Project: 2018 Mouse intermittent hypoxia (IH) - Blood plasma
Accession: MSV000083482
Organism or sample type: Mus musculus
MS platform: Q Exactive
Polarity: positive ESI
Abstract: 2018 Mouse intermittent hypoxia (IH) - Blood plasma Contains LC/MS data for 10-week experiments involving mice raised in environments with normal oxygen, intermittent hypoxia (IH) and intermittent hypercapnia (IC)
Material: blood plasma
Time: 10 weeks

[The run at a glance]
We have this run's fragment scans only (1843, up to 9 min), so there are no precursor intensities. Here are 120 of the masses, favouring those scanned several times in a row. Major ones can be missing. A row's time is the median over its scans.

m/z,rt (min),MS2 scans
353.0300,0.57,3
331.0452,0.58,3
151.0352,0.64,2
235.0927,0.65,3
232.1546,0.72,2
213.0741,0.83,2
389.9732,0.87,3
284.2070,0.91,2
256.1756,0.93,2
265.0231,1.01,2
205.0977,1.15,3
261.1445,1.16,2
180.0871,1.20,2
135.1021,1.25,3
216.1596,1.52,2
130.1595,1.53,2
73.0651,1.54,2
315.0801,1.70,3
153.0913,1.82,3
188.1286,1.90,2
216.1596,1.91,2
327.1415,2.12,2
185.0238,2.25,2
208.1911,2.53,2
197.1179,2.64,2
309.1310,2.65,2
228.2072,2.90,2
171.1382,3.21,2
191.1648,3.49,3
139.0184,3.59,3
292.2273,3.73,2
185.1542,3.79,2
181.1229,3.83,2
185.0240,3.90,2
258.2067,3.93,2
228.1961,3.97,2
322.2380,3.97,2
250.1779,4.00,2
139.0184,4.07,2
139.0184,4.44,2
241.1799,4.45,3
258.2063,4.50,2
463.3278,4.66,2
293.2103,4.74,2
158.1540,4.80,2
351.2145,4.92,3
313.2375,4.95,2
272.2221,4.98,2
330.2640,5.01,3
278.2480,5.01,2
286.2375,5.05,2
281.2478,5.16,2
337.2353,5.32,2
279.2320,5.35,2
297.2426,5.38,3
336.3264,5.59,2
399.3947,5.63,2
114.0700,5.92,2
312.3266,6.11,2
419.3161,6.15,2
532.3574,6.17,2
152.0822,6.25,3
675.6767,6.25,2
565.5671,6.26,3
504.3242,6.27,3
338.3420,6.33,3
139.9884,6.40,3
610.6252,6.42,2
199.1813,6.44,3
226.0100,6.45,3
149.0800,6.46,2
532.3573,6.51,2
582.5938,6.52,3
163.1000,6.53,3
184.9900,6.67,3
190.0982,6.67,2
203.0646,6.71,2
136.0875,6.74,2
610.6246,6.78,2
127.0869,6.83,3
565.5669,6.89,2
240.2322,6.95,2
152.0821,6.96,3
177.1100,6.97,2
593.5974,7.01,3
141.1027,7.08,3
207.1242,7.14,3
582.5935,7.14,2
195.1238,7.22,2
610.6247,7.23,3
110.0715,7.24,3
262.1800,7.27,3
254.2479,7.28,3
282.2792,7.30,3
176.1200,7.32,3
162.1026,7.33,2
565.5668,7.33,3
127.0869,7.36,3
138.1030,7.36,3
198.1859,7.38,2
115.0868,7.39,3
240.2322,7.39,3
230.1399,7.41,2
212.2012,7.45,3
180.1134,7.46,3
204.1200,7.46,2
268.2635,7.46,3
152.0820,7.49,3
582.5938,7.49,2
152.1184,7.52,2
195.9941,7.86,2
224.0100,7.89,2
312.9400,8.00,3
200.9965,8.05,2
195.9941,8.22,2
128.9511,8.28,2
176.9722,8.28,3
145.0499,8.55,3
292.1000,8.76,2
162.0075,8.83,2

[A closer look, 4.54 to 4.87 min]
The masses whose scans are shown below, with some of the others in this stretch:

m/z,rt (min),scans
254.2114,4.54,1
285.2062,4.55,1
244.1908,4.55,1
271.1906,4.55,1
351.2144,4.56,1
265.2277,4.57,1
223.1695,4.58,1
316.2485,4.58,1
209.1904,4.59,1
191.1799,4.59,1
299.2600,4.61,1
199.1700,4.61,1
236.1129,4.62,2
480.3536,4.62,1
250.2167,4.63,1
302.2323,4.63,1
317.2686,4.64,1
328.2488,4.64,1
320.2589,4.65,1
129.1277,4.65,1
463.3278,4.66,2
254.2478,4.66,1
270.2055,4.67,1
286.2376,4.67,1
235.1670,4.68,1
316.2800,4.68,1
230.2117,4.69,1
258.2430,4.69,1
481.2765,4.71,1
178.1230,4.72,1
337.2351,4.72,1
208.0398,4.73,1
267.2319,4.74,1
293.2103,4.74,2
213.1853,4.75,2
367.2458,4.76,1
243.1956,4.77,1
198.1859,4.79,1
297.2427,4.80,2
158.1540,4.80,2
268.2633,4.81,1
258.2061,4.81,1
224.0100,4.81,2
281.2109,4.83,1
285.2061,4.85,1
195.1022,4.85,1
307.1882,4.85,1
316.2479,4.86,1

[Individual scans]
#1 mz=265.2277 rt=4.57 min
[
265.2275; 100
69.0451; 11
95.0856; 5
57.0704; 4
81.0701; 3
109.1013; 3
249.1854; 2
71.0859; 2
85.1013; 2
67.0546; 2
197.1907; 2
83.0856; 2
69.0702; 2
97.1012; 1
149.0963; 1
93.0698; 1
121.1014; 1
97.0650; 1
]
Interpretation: Ion C16H29N2O+, likely [M+H]+ of C16H28N2O; structure open.
Ranked candidates for C16H28N2O [M+H]+: CCCCCCCCCCC(=O)CCn1ccnc1 (in silico) 0.09; 1-imidazol-1-yltridecan-1-one, CCCCCCCCCCCCC(=O)n1ccnc1 0.09; something else 0.82
Peaks: 57.0704 C4H9+; 67.0546 C5H7+; 69.0451 C3H5N2+; 69.0702 C5H9+; 71.0859 C5H11+; 81.0701 C6H9+; 83.0856 C6H11+; 85.1013 C6H13+; 93.0698 C7H9+; 95.0856 C7H11+; 97.0650 C6H9O+; 97.1012 C7H13+; 109.1013 C8H13+; 121.1014 C9H13+; 149.0963 C10H13O+; 197.1907 C13H25O+ (C3H4N2 lost); 265.2275 C16H29N2O+ precursor

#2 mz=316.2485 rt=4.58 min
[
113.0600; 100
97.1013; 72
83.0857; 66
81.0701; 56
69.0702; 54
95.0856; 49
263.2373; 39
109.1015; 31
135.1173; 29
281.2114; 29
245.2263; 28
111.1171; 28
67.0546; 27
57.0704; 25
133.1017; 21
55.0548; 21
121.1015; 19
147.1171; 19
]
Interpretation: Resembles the [M+NH4]+ spectrum of Neodihydroprotolichesterinic acid (CC1C(=O)OC(CCCCCCCCCC(C)(C)C)C1C(=O)O, m/z 344.2795); the precursor differs by -C2H4. (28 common, 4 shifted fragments) Formula C17H30O4, [M+NH4]+. Treat the relationship as a lead only.
Peaks: 55.0548 C4H7+; 57.0704 C4H9+; 67.0546 C5H7+; 69.0702 C5H9+; 81.0701 C6H9+; 83.0857 C6H11+; 95.0856 C7H11+; 97.1013 C7H13+; 109.1015 C8H13+; 111.1171 C8H15+; 121.1015 C9H13+; 133.1017 C10H13+; 135.1173 C10H15+; 147.1171 C11H15+; 281.2114 C17H29O3+ (H2O + NH3 lost)

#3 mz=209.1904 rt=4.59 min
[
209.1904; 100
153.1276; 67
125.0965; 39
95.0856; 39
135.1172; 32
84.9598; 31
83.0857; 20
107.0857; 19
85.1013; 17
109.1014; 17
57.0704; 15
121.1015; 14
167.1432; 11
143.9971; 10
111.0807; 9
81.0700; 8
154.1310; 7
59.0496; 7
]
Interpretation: Ion formula C14H25O+; adduct and structure open.
Peaks: 57.0704 C4H9+; 59.0496 C3H7O+; 81.0700 C6H9+; 83.0857 C6H11+; 85.1013 C6H13+; 95.0856 C7H11+; 107.0857 C8H11+; 109.1014 C8H13+; 111.0807 C7H11O+ (C7H14 lost); 121.1015 C9H13+ (C5H12O lost); 125.0965 C8H13O+ (C6H12 lost); 135.1172 C10H15+ (C4H10O lost); 153.1276 C10H17O+ (C4H8 lost); 167.1432 C11H19O+ (C3H6 lost); 209.1904 C14H25O+ precursor

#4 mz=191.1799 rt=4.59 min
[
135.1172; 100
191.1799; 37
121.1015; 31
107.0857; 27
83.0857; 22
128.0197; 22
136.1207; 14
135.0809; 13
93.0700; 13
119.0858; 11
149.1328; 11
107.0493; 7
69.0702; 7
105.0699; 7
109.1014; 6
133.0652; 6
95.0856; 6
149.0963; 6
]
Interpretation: Ion formula C14H23+; adduct and structure open.
Peaks: 69.0702 C5H9+; 83.0857 C6H11+; 93.0700 C7H9+ (C7H14 lost); 95.0856 C7H11+ (C7H12 lost); 105.0699 C8H9+ (C6H14 lost); 107.0857 C8H11+ (C6H12 lost); 109.1014 C8H13+ (C6H10 lost); 119.0858 C9H11+ (C5H12 lost); 121.1015 C9H13+ (C5H10 lost); 135.1172 C10H15+ (C4H8 lost); 149.1328 C11H17+ (C3H6 lost); 191.1799 C14H23+ precursor

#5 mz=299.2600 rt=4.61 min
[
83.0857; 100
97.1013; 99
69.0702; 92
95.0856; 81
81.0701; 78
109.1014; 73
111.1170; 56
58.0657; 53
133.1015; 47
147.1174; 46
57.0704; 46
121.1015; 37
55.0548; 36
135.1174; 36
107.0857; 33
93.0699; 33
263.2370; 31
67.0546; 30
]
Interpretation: Low-mass fragments fit 111.1170 C8H15+, 109.1014 C8H13+, 97.1013 C7H13+, 95.0856 C7H11+, 93.0699 C7H9+, 83.0857 C6H11+, 81.0701 C6H9+, 69.0702 C5H9+, 67.0546 C5H7+, 58.0657 C3H8N+, 57.0704 C4H9+, 55.0548 C4H7+. No formula scored well. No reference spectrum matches.

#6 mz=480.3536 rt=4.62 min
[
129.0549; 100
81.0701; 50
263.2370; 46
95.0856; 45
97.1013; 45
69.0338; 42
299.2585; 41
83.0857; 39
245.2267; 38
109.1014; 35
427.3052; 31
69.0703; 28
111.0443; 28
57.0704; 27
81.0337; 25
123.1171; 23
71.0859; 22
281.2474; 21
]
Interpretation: Ion C24H50NO8+, likely [M+NH4]+ of C24H46O8; structure open.
Peaks: 57.0704 C4H9+; 69.0338 C4H5O+; 69.0703 C5H9+; 71.0859 C5H11+; 81.0337 C5H5O+; 81.0701 C6H9+; 83.0857 C6H11+; 95.0856 C7H11+; 97.1013 C7H13+; 109.1014 C8H13+; 111.0443 C6H7O2+; 123.1171 C9H15+; 129.0549 C6H9O3+; 245.2267 C18H29+; 263.2370 C18H31O+; 299.2585 C18H35O3+; 427.3052 C24H43O6+ (2 H2O + NH3 lost)

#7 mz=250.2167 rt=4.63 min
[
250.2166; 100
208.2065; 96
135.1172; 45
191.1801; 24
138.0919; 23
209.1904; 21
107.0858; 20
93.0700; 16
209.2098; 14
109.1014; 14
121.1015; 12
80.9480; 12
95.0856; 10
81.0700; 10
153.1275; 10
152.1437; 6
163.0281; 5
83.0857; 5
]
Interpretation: Ion formula C16H28NO+; adduct and structure open.
Peaks: 81.0700 C6H9+; 83.0857 C6H11+; 93.0700 C7H9+; 95.0856 C7H11+; 107.0858 C8H11+; 109.1014 C8H13+; 121.1015 C9H13+; 135.1172 C10H15+; 138.0919 C8H12NO+; 152.1437 C10H18N+ (C6H10O lost); 153.1275 C10H17O+ (C6H11N lost); 191.1801 C14H23+ (C2H5NO lost); 208.2065 C14H26N+ (C2H2O lost); 209.1904 C14H25O+ (C2H3N lost); 250.2166 C16H28NO+ precursor

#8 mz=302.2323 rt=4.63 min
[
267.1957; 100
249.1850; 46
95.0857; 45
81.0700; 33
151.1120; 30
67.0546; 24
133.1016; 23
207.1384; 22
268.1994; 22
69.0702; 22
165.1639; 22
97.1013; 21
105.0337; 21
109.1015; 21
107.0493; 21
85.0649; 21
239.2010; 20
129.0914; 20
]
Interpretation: Ion C16H32NO4+, likely [M+NH4]+ of C16H28O4; structure open.
Peaks: 67.0546 C5H7+; 69.0702 C5H9+; 81.0700 C6H9+; 85.0649 C5H9O+; 95.0857 C7H11+; 97.1013 C7H13+; 105.0337 C7H5O+; 107.0493 C7H7O+; 109.1015 C8H13+; 129.0914 C7H13O2+; 133.1016 C10H13+; 151.1120 C10H15O+; 165.1639 C12H21+; 207.1384 C13H19O2+; 239.2010 C15H27O2+ (CH5NO2 lost); 249.1850 C16H25O2+ (2 H2O + NH3 lost); 267.1957 C16H27O3+ (H2O + NH3 lost)

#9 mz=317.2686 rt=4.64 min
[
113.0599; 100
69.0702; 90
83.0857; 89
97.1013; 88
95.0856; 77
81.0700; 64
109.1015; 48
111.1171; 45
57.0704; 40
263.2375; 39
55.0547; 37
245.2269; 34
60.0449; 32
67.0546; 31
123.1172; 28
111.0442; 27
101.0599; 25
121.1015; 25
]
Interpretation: Ion C18H37O4+, likely [M+H]+ of C18H36O4; structure open. Class: Fatty Acyls.
Peaks: 55.0547 C4H7+; 57.0704 C4H9+; 67.0546 C5H7+; 69.0702 C5H9+; 81.0700 C6H9+; 83.0857 C6H11+; 95.0856 C7H11+; 97.1013 C7H13+; 101.0599 C5H9O2+; 109.1015 C8H13+; 111.0442 C6H7O2+; 111.1171 C8H15+; 113.0599 C6H9O2+; 121.1015 C9H13+; 123.1172 C9H15+; 245.2269 C18H29+; 263.2375 C18H31O+ (3 H2O lost)

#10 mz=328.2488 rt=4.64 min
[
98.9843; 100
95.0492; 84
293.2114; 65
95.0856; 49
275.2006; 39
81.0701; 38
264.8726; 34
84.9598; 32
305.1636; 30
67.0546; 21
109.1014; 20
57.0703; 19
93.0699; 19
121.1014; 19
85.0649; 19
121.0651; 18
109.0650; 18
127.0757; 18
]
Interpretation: Ion C18H34NO4+, likely [M+NH4]+ of C18H30O4; structure open.
Peaks: 57.0703 C4H9+; 67.0546 C5H7+; 81.0701 C6H9+; 85.0649 C5H9O+; 93.0699 C7H9+; 95.0492 C6H7O+; 95.0856 C7H11+; 109.0650 C7H9O+; 109.1014 C8H13+; 121.0651 C8H9O+; 121.1014 C9H13+; 127.0757 C7H11O2+; 275.2006 C18H27O2+ (2 H2O + NH3 lost); 293.2114 C18H29O3+ (H2O + NH3 lost)

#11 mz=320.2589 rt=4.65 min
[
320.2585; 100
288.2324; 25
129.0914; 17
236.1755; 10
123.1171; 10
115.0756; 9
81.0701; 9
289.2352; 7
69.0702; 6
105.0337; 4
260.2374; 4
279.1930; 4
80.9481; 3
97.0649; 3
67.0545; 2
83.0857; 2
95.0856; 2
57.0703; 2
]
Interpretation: Ion formula C20H34NO2+; adduct and structure open.
Peaks: 57.0703 C4H9+; 67.0545 C5H7+; 69.0702 C5H9+; 81.0701 C6H9+; 83.0857 C6H11+; 95.0856 C7H11+; 97.0649 C6H9O+; 105.0337 C7H5O+; 115.0756 C6H11O2+; 123.1171 C9H15+; 129.0914 C7H13O2+; 260.2374 C18H30N+ (C2H4O2 lost); 288.2324 C19H30NO+ (CH4O lost); 320.2585 C20H34NO2+ precursor

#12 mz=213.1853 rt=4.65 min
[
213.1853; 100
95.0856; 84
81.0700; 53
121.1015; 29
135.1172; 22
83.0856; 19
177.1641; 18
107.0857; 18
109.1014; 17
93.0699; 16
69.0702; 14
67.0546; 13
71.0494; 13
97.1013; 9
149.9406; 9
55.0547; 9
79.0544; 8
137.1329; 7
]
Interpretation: Ion C13H25O2+, likely [M+H]+ of C13H24O2; structure open.
Peaks: 55.0547 C4H7+; 67.0546 C5H7+; 69.0702 C5H9+; 71.0494 C4H7O+; 79.0544 C6H7+; 81.0700 C6H9+; 83.0856 C6H11+; 93.0699 C7H9+; 95.0856 C7H11+; 97.1013 C7H13+; 107.0857 C8H11+; 109.1014 C8H13+; 135.1172 C10H15+; 137.1329 C10H17+ (C3H8O2 lost); 177.1641 C13H21+ (2 H2O lost); 213.1853 C13H25O2+ precursor

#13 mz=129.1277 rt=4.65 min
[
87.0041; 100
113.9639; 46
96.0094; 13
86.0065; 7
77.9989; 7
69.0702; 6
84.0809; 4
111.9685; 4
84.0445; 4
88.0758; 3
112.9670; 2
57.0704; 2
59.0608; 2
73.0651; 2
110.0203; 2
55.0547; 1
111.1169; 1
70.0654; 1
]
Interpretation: Ion C8H17O+, likely [M+H]+ of C8H16O; structure open. Some main peaks are unassigned, so the spectrum may be mixed.

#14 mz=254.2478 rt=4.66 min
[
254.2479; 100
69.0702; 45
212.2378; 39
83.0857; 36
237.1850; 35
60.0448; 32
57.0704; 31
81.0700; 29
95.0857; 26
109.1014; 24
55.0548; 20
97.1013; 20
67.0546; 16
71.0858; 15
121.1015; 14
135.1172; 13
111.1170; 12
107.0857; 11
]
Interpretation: Ion C16H32NO+, likely [M+H]+ of C16H31NO; structure open.
Peaks: 55.0548 C4H7+; 57.0704 C4H9+; 60.0448 C2H6NO+; 67.0546 C5H7+; 69.0702 C5H9+; 71.0858 C5H11+; 81.0700 C6H9+; 83.0857 C6H11+; 95.0857 C7H11+; 97.1013 C7H13+; 107.0857 C8H11+; 109.1014 C8H13+; 111.1170 C8H15+; 121.1015 C9H13+; 135.1172 C10H15+; 212.2378 C14H30N+ (C2H2O lost); 254.2479 C16H32NO+ precursor

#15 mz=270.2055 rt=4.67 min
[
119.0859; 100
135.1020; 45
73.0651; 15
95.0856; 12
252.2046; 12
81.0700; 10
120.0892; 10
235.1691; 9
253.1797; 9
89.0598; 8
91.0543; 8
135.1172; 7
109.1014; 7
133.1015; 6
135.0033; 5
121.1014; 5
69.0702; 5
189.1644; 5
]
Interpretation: Ion C15H28NO3+, likely [M+NH4]+ of C15H24O3; structure open. Class: Benzene and substituted derivatives.
Ranked candidates for C15H24O3 [M+NH4]+: 2-[2-(2-ethoxyethoxy)ethoxy]propan-2-ylbenzene, CCOCCOCCOC(C)(C)c1ccccc1 0.41; something else 0.59
Peaks: 69.0702 C5H9+; 73.0651 C4H9O+; 81.0700 C6H9+; 91.0543 C7H7+; 95.0856 C7H11+; 109.1014 C8H13+; 119.0859 C9H11+; 121.1014 C9H13+; 133.1015 C10H13+; 135.1020 C6H15O3+; 135.1172 C10H15+; 189.1644 C14H21+; 235.1691 C15H23O2+ (H2O + NH3 lost); 253.1797 C15H25O3+ (NH3 lost)

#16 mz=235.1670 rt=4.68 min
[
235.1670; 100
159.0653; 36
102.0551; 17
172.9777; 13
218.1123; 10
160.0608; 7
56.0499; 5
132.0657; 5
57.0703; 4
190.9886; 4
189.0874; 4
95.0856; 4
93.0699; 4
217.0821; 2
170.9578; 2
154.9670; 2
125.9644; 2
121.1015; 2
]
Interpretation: Comes out with scan 12, and together they fit one molecule, C13H24O2, as [M+H]+ there and [M+Na]+ here. So this ion is probably C13H24NaO2+.

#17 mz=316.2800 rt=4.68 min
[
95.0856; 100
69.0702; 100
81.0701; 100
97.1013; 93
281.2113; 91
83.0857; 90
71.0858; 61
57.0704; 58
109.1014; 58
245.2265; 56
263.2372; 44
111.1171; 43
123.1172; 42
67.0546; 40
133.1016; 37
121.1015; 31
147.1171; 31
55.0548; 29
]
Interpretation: Low-mass fragments fit 111.1171 C8H15+, 109.1014 C8H13+, 97.1013 C7H13+, 95.0856 C7H11+, 83.0857 C6H11+, 81.0701 C6H9+, 71.0858 C5H11+, 69.0702 C5H9+, 67.0546 C5H7+, 57.0704 C4H9+, 55.0548 C4H7+. No formula scored well. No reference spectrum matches.

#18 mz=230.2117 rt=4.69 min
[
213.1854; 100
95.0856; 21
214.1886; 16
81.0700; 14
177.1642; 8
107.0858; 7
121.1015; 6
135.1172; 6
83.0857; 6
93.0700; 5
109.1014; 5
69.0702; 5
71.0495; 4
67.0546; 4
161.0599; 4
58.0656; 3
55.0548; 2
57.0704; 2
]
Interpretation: Elutes with scan 12, and together they fit one molecule, C13H24O2, as [M+H]+ there and [M+NH4]+ here. So this ion is probably C13H28NO2+.
Ranked candidates for C13H24O2 [M+NH4]+: 11-methyldodecane-2,10-dione, CC(=O)CCCCCCCC(=O)C(C)C 0.08; tridecane-2,12-dione, CC(=O)CCCCCCCCCC(C)=O 0.05; something else 0.87
Peaks: 69.0702 C5H9+; 81.0700 C6H9+; 83.0857 C6H11+; 93.0700 C7H9+; 95.0856 C7H11+; 107.0858 C8H11+; 109.1014 C8H13+; 121.1015 C9H13+; 135.1172 C10H15+; 177.1642 C13H21+ (2 H2O + NH3 lost); 213.1854 C13H25O2+ (NH3 lost)

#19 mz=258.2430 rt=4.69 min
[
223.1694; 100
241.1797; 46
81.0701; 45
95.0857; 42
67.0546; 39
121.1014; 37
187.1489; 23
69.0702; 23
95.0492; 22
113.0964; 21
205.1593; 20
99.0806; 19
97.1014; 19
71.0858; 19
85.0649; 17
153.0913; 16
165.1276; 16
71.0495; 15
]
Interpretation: Ion C15H32NO2+, likely [M+NH4]+ of C15H28O2; structure open.
Peaks: 67.0546 C5H7+; 69.0702 C5H9+; 71.0495 C4H7O+; 71.0858 C5H11+; 81.0701 C6H9+; 85.0649 C5H9O+; 95.0492 C6H7O+; 95.0857 C7H11+; 97.1014 C7H13+; 99.0806 C6H11O+; 113.0964 C7H13O+; 121.1014 C9H13+

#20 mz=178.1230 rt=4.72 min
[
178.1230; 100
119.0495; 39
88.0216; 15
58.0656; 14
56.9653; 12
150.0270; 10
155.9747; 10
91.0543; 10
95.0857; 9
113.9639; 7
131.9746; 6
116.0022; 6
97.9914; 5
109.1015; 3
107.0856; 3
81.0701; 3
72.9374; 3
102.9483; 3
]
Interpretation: Tentative composition C11H16NO+.
Ranked candidates for C11H16NO [M]+: trimethyl(phenacyl)azanium, C[N+](C)(C)CC(=O)c1ccccc1 0.10; (2-formylphenyl)methyl-trimethylazanium, C[N+](C)(C)Cc1ccccc1C=O 0.07; (3-formylphenyl)methyl-trimethylazanium, C[N+](C)(C)Cc1cccc(C=O)c1 0.06; (4-formylphenyl)methyl-trimethylazanium, C[N+](C)(C)Cc1ccc(C=O)cc1 0.05; something else 0.72
Peaks: 58.0656 C3H8N+; 81.0701 C6H9+ (C5H7NO lost); 91.0543 C7H7+ (C4H9NO lost); 95.0857 C7H11+ (C4H5NO lost); 107.0856 C8H11+ (C3H5NO lost); 109.1015 C8H13+ (C3H3NO lost); 119.0495 C8H7O+ (C3H9N lost); 178.1230 C11H16NO+ precursor

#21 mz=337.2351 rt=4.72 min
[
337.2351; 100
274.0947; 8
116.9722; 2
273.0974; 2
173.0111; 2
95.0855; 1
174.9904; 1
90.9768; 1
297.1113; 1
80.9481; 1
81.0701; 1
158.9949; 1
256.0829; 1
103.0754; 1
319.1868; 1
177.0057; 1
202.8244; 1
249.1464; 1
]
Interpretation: Ion formula C18H34NaO4+; adduct and structure open. Another ion of the same compound would help confirm this.

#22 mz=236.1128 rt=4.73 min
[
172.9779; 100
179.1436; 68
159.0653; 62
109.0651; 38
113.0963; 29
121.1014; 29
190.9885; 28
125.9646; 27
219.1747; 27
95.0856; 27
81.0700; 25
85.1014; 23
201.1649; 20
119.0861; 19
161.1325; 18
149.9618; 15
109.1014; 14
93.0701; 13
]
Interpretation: Ion formula C9H18NO6+; adduct and structure open. A better scan would help confirm this. Some main peaks are unassigned, so the spectrum may be mixed.

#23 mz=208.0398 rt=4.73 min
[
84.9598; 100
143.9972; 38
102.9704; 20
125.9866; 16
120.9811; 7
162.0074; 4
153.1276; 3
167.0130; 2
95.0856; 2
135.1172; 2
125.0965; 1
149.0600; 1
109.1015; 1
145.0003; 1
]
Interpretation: Probably not a sample metabolite as such: calcium adduct ion, CaC7H10N3O2+.

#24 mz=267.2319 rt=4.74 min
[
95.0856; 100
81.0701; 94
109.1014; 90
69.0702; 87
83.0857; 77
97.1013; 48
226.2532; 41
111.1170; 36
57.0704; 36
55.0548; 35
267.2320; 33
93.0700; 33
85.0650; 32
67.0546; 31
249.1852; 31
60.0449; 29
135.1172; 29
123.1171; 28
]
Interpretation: Ion formula C17H31O2+; adduct and structure open.
Peaks: 55.0548 C4H7+; 57.0704 C4H9+; 67.0546 C5H7+; 69.0702 C5H9+; 81.0701 C6H9+; 83.0857 C6H11+; 85.0650 C5H9O+; 93.0700 C7H9+; 95.0856 C7H11+; 97.1013 C7H13+; 109.1014 C8H13+; 111.1170 C8H15+; 123.1171 C9H15+; 135.1172 C10H15+; 267.2320 C17H31O2+ precursor

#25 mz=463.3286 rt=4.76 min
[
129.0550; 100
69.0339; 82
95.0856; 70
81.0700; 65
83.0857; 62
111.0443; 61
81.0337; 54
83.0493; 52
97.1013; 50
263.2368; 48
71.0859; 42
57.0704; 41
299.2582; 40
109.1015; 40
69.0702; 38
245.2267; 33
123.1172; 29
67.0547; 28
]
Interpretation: Elutes with scan 6, and the two masses fit one molecule, C24H46O8, as [M+NH4]+ there and [M+H]+ here. The ion is then C24H47O8+.
Ranked candidates for C24H46O8 [M+H]+: CCCCCCCCC1OC1CCCCCCCC(=O)OCC(O)C(O)C(O)C(O)CO 0.09; CCCCCCCCC(O)C(O)CCCCCCCC(=O)OCC(O)C1OCC(O)C1O (in silico) 0.07; something else 0.84
Peaks: 57.0704 C4H9+; 67.0547 C5H7+; 69.0339 C4H5O+; 69.0702 C5H9+; 71.0859 C5H11+; 81.0337 C5H5O+; 81.0700 C6H9+; 83.0493 C5H7O+; 83.0857 C6H11+; 95.0856 C7H11+; 97.1013 C7H13+; 109.1015 C8H13+; 111.0443 C6H7O2+; 123.1172 C9H15+; 129.0550 C6H9O3+; 245.2267 C18H29+; 299.2582 C18H35O3+

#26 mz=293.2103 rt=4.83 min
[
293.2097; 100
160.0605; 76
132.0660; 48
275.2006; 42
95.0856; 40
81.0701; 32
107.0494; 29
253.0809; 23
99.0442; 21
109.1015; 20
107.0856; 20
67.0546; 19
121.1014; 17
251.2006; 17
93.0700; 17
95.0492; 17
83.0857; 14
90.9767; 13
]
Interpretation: Neutral losses: H2O to 275.2006, C2H2O to 251.2006. Low-mass fragments fit 121.1014 C9H13+, 109.1015 C8H13+, 107.0856 C8H11+, 107.0494 C7H7O+, 99.0442 C5H7O2+, 95.0856 C7H11+, 95.0492 C6H7O+, 93.0700 C7H9+, 83.0857 C6H11+, 81.0701 C6H9+, 67.0546 C5H7+. No formula scored well. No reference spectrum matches.

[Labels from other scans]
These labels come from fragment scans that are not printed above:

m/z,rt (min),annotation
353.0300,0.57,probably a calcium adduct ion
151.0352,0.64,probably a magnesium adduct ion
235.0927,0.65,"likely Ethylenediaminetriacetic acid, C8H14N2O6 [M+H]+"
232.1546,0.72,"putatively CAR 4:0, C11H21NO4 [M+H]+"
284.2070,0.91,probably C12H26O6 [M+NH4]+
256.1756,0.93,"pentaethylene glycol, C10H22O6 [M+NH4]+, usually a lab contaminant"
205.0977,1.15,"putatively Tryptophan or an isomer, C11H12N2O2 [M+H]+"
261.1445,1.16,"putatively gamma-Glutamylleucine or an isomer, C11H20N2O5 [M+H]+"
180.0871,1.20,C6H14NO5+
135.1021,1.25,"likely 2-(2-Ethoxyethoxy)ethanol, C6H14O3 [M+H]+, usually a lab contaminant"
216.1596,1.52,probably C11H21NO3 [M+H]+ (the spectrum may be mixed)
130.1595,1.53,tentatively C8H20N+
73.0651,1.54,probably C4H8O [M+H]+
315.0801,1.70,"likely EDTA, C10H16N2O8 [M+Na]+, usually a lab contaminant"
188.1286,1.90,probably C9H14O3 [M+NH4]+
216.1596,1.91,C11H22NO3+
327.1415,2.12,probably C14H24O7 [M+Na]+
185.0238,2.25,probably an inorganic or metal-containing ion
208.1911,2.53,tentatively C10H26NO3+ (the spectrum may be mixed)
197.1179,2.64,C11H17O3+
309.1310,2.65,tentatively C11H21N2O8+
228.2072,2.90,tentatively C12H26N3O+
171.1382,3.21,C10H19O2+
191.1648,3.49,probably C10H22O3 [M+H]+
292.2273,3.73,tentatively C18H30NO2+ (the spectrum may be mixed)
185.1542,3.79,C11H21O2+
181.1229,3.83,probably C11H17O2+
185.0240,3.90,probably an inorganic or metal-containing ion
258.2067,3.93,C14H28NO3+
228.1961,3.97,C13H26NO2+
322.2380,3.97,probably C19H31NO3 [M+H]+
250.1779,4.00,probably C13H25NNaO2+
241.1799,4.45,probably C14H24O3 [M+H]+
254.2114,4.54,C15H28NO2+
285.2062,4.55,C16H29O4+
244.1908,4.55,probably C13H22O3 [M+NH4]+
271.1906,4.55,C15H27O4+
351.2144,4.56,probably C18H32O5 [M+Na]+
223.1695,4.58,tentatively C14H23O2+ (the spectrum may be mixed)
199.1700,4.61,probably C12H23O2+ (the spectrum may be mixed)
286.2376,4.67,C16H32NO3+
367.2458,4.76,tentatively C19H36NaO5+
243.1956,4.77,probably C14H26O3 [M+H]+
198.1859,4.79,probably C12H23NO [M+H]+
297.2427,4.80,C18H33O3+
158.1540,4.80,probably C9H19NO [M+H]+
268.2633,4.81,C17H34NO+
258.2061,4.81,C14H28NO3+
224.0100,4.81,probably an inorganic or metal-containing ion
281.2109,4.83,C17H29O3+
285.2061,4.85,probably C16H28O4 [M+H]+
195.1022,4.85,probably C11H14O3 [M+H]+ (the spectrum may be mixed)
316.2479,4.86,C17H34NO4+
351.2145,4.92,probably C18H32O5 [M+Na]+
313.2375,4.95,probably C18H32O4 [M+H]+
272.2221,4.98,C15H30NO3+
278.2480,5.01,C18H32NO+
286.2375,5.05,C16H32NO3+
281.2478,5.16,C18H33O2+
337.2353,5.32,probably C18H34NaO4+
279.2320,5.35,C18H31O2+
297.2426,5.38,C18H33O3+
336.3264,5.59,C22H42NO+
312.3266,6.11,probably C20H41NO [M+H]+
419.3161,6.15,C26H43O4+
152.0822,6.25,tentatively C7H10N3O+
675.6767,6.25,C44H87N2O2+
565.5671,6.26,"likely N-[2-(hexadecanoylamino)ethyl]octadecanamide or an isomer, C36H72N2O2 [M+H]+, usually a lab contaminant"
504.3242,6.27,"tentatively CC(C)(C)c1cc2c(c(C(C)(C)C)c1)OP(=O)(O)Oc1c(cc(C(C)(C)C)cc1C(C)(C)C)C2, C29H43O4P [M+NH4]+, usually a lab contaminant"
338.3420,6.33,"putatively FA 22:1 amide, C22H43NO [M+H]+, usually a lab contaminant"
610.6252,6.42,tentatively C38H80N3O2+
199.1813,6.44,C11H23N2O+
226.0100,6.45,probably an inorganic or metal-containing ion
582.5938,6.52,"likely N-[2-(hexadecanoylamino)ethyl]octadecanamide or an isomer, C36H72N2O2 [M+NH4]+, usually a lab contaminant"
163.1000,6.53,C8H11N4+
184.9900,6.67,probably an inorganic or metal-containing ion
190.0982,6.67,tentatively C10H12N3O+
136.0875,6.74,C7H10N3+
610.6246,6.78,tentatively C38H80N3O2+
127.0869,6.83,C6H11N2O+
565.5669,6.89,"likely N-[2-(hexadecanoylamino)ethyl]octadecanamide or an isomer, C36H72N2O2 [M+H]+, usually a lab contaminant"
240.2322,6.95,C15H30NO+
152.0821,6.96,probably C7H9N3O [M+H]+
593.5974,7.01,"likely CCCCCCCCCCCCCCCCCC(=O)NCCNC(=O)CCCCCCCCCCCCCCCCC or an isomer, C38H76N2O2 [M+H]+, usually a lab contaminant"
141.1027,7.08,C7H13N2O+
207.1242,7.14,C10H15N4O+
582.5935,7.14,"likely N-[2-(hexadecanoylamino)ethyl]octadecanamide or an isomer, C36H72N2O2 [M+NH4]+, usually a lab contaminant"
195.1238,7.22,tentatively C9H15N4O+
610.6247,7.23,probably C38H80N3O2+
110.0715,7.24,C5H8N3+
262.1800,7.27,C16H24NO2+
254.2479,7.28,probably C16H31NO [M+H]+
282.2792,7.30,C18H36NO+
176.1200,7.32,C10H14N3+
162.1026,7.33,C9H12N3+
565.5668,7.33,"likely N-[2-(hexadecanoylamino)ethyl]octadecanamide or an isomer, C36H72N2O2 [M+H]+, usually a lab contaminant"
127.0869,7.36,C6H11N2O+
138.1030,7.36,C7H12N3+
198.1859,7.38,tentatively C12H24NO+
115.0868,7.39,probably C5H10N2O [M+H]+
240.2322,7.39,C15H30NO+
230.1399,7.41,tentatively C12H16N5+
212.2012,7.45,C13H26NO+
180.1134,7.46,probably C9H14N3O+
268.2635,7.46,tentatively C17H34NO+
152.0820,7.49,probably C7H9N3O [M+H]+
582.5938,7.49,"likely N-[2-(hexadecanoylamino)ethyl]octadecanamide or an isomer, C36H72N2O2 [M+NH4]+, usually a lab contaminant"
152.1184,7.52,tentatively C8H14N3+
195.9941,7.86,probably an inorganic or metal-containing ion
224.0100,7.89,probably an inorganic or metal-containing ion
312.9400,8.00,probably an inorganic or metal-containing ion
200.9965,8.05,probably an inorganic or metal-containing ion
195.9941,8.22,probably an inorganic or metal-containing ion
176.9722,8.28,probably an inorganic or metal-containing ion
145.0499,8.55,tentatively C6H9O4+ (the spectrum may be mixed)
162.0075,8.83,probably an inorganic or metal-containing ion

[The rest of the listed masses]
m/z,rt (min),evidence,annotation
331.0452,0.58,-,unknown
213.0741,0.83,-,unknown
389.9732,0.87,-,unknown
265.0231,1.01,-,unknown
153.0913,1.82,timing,probably [M+H-H2O]+ of the molecule that gives 188.1286 (C9H14O3)
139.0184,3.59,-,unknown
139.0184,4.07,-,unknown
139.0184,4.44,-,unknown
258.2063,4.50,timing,probably [M+NH4]+ of the molecule that gives 241.1799 (C14H24O3)
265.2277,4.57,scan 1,probably C16H28N2O [M+H]+
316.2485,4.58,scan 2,probably C17H30O4 [M+NH4]+
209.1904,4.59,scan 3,C14H25O+
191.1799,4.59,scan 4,C14H23+
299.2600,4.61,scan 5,unknown
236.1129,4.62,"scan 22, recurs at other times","probably C9H18NO6+ (the spectrum may be mixed) (perhaps background, or a peak's tail)"
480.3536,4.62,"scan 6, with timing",probably [M+NH4]+ of the molecule that gives 463.3278 (C24H46O8)
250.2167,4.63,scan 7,C16H28NO+
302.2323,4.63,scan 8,probably C16H28O4 [M+NH4]+
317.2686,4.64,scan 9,probably C18H36O4 [M+H]+
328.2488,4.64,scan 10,probably C18H30O4 [M+NH4]+
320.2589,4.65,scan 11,C20H34NO2+
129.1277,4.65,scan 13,probably C8H16O [M+H]+ (the spectrum may be mixed)
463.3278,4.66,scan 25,probably C24H46O8 [M+H]+
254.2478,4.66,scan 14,probably C16H31NO [M+H]+
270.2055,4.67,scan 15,probably C15H24O3 [M+NH4]+
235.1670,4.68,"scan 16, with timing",probably [M+Na]+ of the molecule that gives 213.1853 (C13H24O2)
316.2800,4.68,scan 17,unknown
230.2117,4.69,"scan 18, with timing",probably [M+NH4]+ of the molecule that gives 213.1853 (C13H24O2)
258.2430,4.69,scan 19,probably C15H28O2 [M+NH4]+
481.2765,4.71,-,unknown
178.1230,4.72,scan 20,tentatively C11H16NO+
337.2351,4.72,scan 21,probably C18H34NaO4+
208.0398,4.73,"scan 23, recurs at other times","probably a calcium adduct ion (perhaps background, or a peak's tail)"
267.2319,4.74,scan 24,C17H31O2+
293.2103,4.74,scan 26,unknown
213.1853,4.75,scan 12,probably C13H24O2 [M+H]+
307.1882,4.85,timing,probably [M+Na]+ of the molecule that gives 285.2061 (C16H28O4)
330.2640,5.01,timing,probably [M+NH4]+ of the molecule that gives 313.2375 (C18H32O4)
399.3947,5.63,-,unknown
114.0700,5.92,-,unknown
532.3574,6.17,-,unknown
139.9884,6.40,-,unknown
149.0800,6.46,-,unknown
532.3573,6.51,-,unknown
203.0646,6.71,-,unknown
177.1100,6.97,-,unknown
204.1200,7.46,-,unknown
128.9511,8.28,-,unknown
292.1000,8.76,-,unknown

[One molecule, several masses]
- At 1.90 min, 2 masses probably come from one molecule, C9H14O3: 188.1286 [M+NH4]+ and 153.0913 [M+H-H2O]+.
- At 4.45 min, 2 masses probably come from one molecule, C14H24O3: 241.1799 [M+H]+ and 258.2063 [M+NH4]+.
- At 4.66 min, 2 masses probably come from one molecule, C24H46O8: 463.3278 [M+H]+ and 480.3536 [M+NH4]+.
- At 4.75 min, 3 masses probably come from one molecule, C13H24O2: 213.1853 [M+H]+, 235.1670 [M+Na]+ and 230.2117 [M+NH4]+.
- At 4.85 min, 2 masses probably come from one molecule, C16H28O4: 285.2061 [M+H]+ and 307.1882 [M+Na]+.
- At 4.95 min, 2 masses probably come from one molecule, C18H32O4: 313.2375 [M+H]+ and 330.2640 [M+NH4]+.